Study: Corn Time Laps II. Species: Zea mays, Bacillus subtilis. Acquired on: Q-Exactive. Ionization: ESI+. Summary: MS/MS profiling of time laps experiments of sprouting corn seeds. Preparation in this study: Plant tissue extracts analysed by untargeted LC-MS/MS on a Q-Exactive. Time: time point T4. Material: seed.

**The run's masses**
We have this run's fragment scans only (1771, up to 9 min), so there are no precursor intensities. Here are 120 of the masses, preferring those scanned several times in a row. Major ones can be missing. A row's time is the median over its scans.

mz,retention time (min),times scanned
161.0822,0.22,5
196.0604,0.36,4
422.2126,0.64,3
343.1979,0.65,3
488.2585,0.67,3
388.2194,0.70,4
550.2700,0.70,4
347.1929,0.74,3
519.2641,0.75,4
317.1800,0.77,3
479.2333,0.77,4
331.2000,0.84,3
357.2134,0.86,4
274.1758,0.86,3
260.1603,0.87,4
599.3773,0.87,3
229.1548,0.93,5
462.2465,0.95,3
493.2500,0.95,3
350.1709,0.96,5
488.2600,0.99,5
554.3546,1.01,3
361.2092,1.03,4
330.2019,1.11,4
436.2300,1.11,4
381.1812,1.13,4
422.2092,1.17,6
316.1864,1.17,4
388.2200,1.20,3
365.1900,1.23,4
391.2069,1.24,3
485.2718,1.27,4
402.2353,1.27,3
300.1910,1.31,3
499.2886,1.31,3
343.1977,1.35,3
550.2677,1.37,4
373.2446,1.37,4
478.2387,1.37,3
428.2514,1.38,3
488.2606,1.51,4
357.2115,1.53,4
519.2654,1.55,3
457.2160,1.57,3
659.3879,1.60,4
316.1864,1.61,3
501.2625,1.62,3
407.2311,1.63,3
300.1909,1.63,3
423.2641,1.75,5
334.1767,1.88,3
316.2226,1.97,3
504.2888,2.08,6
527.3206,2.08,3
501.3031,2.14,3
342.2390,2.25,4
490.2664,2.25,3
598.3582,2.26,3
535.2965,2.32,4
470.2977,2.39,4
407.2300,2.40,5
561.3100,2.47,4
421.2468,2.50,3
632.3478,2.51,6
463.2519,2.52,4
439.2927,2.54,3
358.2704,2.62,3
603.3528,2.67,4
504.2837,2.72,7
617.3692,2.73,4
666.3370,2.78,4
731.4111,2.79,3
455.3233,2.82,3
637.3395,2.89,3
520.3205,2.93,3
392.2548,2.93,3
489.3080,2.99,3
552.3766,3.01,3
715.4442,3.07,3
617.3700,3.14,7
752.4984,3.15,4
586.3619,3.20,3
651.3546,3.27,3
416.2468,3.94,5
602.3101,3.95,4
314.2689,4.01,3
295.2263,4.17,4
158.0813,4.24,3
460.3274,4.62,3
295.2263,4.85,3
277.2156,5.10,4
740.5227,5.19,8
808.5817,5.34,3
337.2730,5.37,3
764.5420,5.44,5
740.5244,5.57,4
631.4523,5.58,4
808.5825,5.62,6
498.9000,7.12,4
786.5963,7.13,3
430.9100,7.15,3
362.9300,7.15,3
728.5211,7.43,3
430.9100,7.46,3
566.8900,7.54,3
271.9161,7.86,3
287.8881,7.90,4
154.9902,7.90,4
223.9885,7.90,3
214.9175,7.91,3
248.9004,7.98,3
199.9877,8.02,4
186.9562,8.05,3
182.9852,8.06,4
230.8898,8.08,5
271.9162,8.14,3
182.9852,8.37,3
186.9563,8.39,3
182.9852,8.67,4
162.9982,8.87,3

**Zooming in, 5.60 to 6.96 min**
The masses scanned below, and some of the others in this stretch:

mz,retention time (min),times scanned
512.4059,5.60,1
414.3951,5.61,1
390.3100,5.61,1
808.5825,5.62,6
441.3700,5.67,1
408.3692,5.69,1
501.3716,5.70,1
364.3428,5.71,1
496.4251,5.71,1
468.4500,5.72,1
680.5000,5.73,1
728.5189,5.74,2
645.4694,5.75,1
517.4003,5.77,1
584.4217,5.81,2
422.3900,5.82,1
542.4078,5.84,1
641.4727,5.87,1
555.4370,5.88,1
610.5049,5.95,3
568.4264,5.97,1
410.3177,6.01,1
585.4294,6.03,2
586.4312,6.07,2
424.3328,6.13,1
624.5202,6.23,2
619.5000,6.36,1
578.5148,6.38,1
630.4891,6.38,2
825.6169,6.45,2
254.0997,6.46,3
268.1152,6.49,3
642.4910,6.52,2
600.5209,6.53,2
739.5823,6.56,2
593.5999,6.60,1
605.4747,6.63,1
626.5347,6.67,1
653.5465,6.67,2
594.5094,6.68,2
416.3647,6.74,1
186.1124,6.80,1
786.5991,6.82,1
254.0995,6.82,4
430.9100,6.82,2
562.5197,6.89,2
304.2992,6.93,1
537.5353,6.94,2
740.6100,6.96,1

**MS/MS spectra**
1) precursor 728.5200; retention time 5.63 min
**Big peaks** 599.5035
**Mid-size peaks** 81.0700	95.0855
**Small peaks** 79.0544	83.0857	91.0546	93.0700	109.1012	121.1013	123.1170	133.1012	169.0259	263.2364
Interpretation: [M+NH4]+ of C40H71O8P; probably CCCCCC=CCC=CCCCCCCCC(=O)OCC(COP(=O)(O)OC)OC(=O)CCCCCCCC=CCC=CCCCCC or a near isomer. Likely class: Glycerophospholipids.
Fragment ions:
- 79.0544: C6H7+
- 81.0700: C6H9+
- 83.0857: C6H11+
- 91.0546: C7H7+
- 93.0700: C7H9+
- 95.0855: C7H11+
- 109.1012: C8H13+
- 121.1013: C9H13+
- 123.1170: C9H15+
- 133.1012: C10H13+
- 169.0259: C4H10O5P+
- 263.2364: C18H31O+
- 599.5035: C39H67O4+

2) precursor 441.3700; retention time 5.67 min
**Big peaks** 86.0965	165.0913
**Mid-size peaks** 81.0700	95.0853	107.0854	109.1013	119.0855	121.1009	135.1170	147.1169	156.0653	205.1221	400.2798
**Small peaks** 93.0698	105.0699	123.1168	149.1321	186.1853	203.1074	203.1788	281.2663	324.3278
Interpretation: Small ions: 149.1321 C11H17+, 147.1169 C11H15+, 135.1170 C10H15+, 123.1168 C9H15+, 121.1009 C9H13+, 119.0855 C9H11+, 109.1013 C8H13+, 107.0854 C8H11+, 105.0699 C8H9+, 95.0853 C7H11+, 93.0698 C7H9+, 86.0965 C5H12N+, 81.0700 C6H9+. Tentative formulas, best first: C25H49N2O4+ 0.29. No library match.

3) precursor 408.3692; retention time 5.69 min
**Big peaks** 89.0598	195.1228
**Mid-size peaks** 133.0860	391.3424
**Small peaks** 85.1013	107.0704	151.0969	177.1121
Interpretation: [M+NH4]+ of C22H46O5; a weak lead is 2-[2-[2-(2-tetradecoxyethoxy)ethoxy]ethoxy]ethanol, CCCCCCCCCCCCCCOCCOCCOCCOCCO or something close to it. Likely class: Organooxygen compounds.
Fragment ions:
- 85.1013: C6H13+
- 107.0704: C4H11O3+
- 151.0969: C6H15O4+
- 195.1228: C8H19O5+
- 391.3424: C22H47O5+ loss of NH3

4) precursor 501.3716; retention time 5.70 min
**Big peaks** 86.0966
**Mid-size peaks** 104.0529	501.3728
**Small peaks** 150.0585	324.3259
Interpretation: Ion formula probably C27H53N2O4S+. Likely class: Carboxylic acids and derivatives.
Fragment ions:
- 86.0966: C5H12N+
- 104.0529: C4H10NS+
- 150.0585: C5H12NO2S+
- 324.3259: C21H42NO+
- 501.3728: C27H53N2O4S+ (precursor)

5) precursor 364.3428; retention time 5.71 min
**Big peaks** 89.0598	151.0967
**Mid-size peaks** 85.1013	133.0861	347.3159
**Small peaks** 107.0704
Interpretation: [M+NH4]+ of C20H42O4; a weak lead is 2-[2-(2-tetradecoxyethoxy)ethoxy]ethanol, CCCCCCCCCCCCCCOCCOCCOCCO or something close to it.
Fragment ions:
- 85.1013: C6H13+
- 107.0704: C4H11O3+
- 151.0967: C6H15O4+
- 347.3159: C20H43O4+ loss of NH3

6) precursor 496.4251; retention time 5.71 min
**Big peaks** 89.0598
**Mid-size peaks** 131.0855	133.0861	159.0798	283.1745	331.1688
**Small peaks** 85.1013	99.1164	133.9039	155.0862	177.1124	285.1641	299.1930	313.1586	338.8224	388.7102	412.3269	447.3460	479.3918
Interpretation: Small ions: 155.0862 C12H11+, 133.0861 C6H13O3+, 131.0855 C10H11+, 89.0598 C4H9O2+, 85.1013 C6H13+. No confident formula. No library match.

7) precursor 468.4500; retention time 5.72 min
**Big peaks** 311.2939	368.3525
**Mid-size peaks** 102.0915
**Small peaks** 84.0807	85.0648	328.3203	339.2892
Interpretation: Small ions: 102.0915 C5H12NO+. Tentative formulas, best first: C28H58N3O2+ 0.15. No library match.

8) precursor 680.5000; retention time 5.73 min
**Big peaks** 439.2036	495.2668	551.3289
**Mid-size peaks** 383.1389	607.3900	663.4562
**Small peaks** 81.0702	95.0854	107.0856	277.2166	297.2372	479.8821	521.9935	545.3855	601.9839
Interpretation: Small ions: 107.0856 C8H11+, 95.0854 C7H11+, 81.0702 C6H9+. No confident formula. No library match.

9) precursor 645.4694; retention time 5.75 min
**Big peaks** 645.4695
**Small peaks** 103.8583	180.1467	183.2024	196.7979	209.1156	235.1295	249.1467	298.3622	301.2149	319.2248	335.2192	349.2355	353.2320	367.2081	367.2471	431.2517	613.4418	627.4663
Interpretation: C37H66NaO7+; most likely C37H66O7 as [M+Na]+. No structure assigned.
Fragment ions:
- 209.1156: C10H18NaO3+
- 235.1295: C12H20NaO3+
- 249.1467: C13H22NaO3+
- 319.2248: C18H32NaO3+
- 335.2192: C18H32NaO4+
- 367.2081: C18H32NaO6+
- 613.4418: C36H62NaO6+ loss of CH4O
- 645.4695: C37H66NaO7+ (precursor)

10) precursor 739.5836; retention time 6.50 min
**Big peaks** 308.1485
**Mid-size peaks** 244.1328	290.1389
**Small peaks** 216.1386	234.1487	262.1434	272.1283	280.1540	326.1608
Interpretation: Tentative formulas, best first: C42H79N2O8+ 0.37. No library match.

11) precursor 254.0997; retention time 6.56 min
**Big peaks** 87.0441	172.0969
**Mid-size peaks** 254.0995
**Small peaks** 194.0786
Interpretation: Tentatively 2-[acetyl(2-acetyloxyethyl)amino]ethyl acetate, CC(=O)OCCN(CCOC(C)=O)C(C)=O (C10H17NO5, [M+Na]+). Likely class: Carboxylic acids and derivatives.
Fragment ions:
- 87.0441: C4H7O2+
- 172.0969: C8H14NO3+ loss of C2H3NaO2
- 194.0786: C8H13NNaO3+ loss of C2H4O2
- 254.0995: C10H17NNaO5+ (precursor)
Possible structures for C10H17NO5 [M+Na]+ (probability):
- 2-[acetyl(2-acetyloxyethyl)amino]ethyl acetate, CC(=O)OCCN(CCOC(C)=O)C(C)=O, p=65%
- other, p=35%

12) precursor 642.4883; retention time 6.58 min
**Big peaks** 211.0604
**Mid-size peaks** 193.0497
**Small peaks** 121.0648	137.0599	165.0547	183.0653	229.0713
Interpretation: [M+NH4]+ of C36H64O8; a weak lead is 4,6-bis(tridecoxycarbonyl)cyclohexane-1,3-dicarboxylic acid, CCCCCCCCCCCCCOC(=O)C1CC(C(=O)OCCCCCCCCCCCCC)C(C(=O)O)CC1C(=O)O or something close to it. Likely class: Carboxylic acids and derivatives.
Fragment ions:
- 121.0648: C8H9O+
- 137.0599: C8H9O2+
- 165.0547: C9H9O3+
- 183.0653: C9H11O4+
- 193.0497: C10H9O4+
- 211.0604: C10H11O5+
- 229.0713: C10H13O6+

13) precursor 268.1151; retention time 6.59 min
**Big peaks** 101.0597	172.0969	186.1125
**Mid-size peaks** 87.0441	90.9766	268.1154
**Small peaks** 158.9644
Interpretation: Ion formula probably C11H19NNaO5+. This ion alone may not settle the call.
Fragment ions:
- 87.0441: C4H7O2+
- 101.0597: C5H9O2+
- 172.0969: C8H14NO3+ loss of C3H5NaO2
- 186.1125: C9H16NO3+ loss of C2H3NaO2
- 268.1154: C11H19NNaO5+ (precursor)

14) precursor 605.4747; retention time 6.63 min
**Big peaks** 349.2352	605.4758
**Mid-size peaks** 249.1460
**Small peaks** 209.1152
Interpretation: Ion formula probably C35H66NaO6+.
Fragment ions:
- 209.1152: C10H18NaO3+
- 249.1460: C13H22NaO3+
- 349.2352: C19H34NaO4+
- 605.4758: C35H66NaO6+ (precursor)

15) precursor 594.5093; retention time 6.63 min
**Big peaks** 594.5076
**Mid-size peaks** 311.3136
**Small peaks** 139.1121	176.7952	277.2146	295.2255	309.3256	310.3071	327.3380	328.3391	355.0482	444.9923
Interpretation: Ion formula probably C36H68NO5+. A better scan would help confirm this.

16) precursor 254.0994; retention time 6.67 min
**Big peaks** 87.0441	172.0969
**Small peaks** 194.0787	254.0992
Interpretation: Tentatively 2-[acetyl(2-acetyloxyethyl)amino]ethyl acetate, CC(=O)OCCN(CCOC(C)=O)C(C)=O (C10H17NO5, [M+Na]+). Likely class: Carboxylic acids and derivatives.
Fragment ions:
- 87.0441: C4H7O2+
- 172.0969: C8H14NO3+ loss of C2H3NaO2
- 194.0787: C8H13NNaO3+ loss of C2H4O2
- 254.0992: C10H17NNaO5+ (precursor)
Possible structures for C10H17NO5 [M+Na]+ (probability):
- 2-[acetyl(2-acetyloxyethyl)amino]ethyl acetate, CC(=O)OCCN(CCOC(C)=O)C(C)=O, p=65%
- other, p=35%

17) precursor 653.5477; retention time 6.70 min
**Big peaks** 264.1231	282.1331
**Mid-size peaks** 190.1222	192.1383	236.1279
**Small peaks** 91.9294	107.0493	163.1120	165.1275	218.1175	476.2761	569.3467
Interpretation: Small ions: 163.1120 C11H15O+, 107.0493 C7H7O+. Tentative formulas, best first: C38H73N2O6+ 0.09. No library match.

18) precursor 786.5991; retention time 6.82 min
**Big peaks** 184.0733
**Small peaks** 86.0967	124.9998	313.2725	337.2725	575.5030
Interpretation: [M+H]+ of PC 36:2, C44H84NO8P (rule-based lipid annotation).
Fragment ions:
- 86.0967: C5H12N+
- 124.9998: C2H6O4P+
- 184.0733: C5H15NO4P+
- 313.2725: C19H37O3+
- 337.2725: C21H37O3+
- 575.5030: C37H67O4+

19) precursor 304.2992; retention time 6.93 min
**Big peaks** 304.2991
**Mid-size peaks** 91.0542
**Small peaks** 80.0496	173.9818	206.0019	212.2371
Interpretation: Composition C21H38N+; not identified further. Likely class: Benzene and substituted derivatives.
Fragment ions:
- 80.0496: C5H6N+
- 91.0542: C7H7+
- 212.2371: C14H30N+ loss of C7H8
- 304.2991: C21H38N+ (precursor)

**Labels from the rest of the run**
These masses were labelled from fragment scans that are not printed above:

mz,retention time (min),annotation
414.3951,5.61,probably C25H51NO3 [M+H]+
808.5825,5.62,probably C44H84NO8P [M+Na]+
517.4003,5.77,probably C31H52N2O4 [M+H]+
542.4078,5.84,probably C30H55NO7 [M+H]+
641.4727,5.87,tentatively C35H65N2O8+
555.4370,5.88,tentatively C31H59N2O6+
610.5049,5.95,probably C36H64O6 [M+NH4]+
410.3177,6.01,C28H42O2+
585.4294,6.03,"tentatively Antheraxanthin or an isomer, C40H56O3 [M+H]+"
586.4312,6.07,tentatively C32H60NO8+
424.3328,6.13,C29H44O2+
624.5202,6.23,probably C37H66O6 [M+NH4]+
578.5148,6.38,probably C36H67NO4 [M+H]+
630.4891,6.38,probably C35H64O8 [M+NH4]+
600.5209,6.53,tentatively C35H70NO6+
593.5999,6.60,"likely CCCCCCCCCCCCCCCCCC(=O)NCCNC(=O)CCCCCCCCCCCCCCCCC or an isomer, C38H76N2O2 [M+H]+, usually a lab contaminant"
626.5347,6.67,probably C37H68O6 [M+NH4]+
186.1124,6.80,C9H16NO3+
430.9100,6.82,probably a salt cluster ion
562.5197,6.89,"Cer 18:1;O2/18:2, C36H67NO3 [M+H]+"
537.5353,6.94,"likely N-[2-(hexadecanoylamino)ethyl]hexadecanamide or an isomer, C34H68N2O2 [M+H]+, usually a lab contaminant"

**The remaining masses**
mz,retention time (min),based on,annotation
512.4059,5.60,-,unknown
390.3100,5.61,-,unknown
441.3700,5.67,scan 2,unknown
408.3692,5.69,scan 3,"tentatively 2-[2-[2-(2-tetradecoxyethoxy)ethoxy]ethoxy]ethanol or an isomer, C22H46O5 [M+NH4]+, usually a lab contaminant"
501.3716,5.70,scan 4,tentatively C27H53N2O4S+
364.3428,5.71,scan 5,"tentatively 2-[2-(2-tetradecoxyethoxy)ethoxy]ethanol or an isomer, C20H42O4 [M+NH4]+, usually a lab contaminant"
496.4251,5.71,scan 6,unknown
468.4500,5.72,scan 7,unknown
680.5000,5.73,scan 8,unknown
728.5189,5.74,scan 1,"likely CCCCCC=CCC=CCCCCCCCC(=O)OCC(COP(=O)(O)OC)OC(=O)CCCCCCCC=CCC=CCCCCC or an isomer, C40H71O8P [M+NH4]+"
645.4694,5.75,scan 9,probably C37H66O7 [M+Na]+
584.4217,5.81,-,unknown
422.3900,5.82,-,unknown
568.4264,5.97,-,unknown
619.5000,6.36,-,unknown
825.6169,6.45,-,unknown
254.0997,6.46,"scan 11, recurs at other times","tentatively 2-[acetyl(2-acetyloxyethyl)amino]ethyl acetate, C10H17NO5 [M+Na]+, usually a lab contaminant (perhaps background, or a peak's tail)"
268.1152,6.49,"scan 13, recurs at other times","tentatively C11H19NNaO5+ (perhaps background, or a peak's tail)"
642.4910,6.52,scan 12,"tentatively 4,6-bis(tridecoxycarbonyl)cyclohexane-1,3-dicarboxylic acid or an isomer, C36H64O8 [M+NH4]+, usually a lab contaminant"
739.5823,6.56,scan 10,unknown
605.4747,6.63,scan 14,tentatively C35H66NaO6+
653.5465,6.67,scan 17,unknown
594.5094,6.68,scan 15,tentatively C36H68NO5+
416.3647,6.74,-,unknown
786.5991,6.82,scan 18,"PC 36:2, C44H84NO8P [M+H]+"
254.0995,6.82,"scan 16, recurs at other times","tentatively 2-[acetyl(2-acetyloxyethyl)amino]ethyl acetate, C10H17NO5 [M+Na]+, usually a lab contaminant (perhaps background, or a peak's tail)"
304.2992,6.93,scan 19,C21H38N+
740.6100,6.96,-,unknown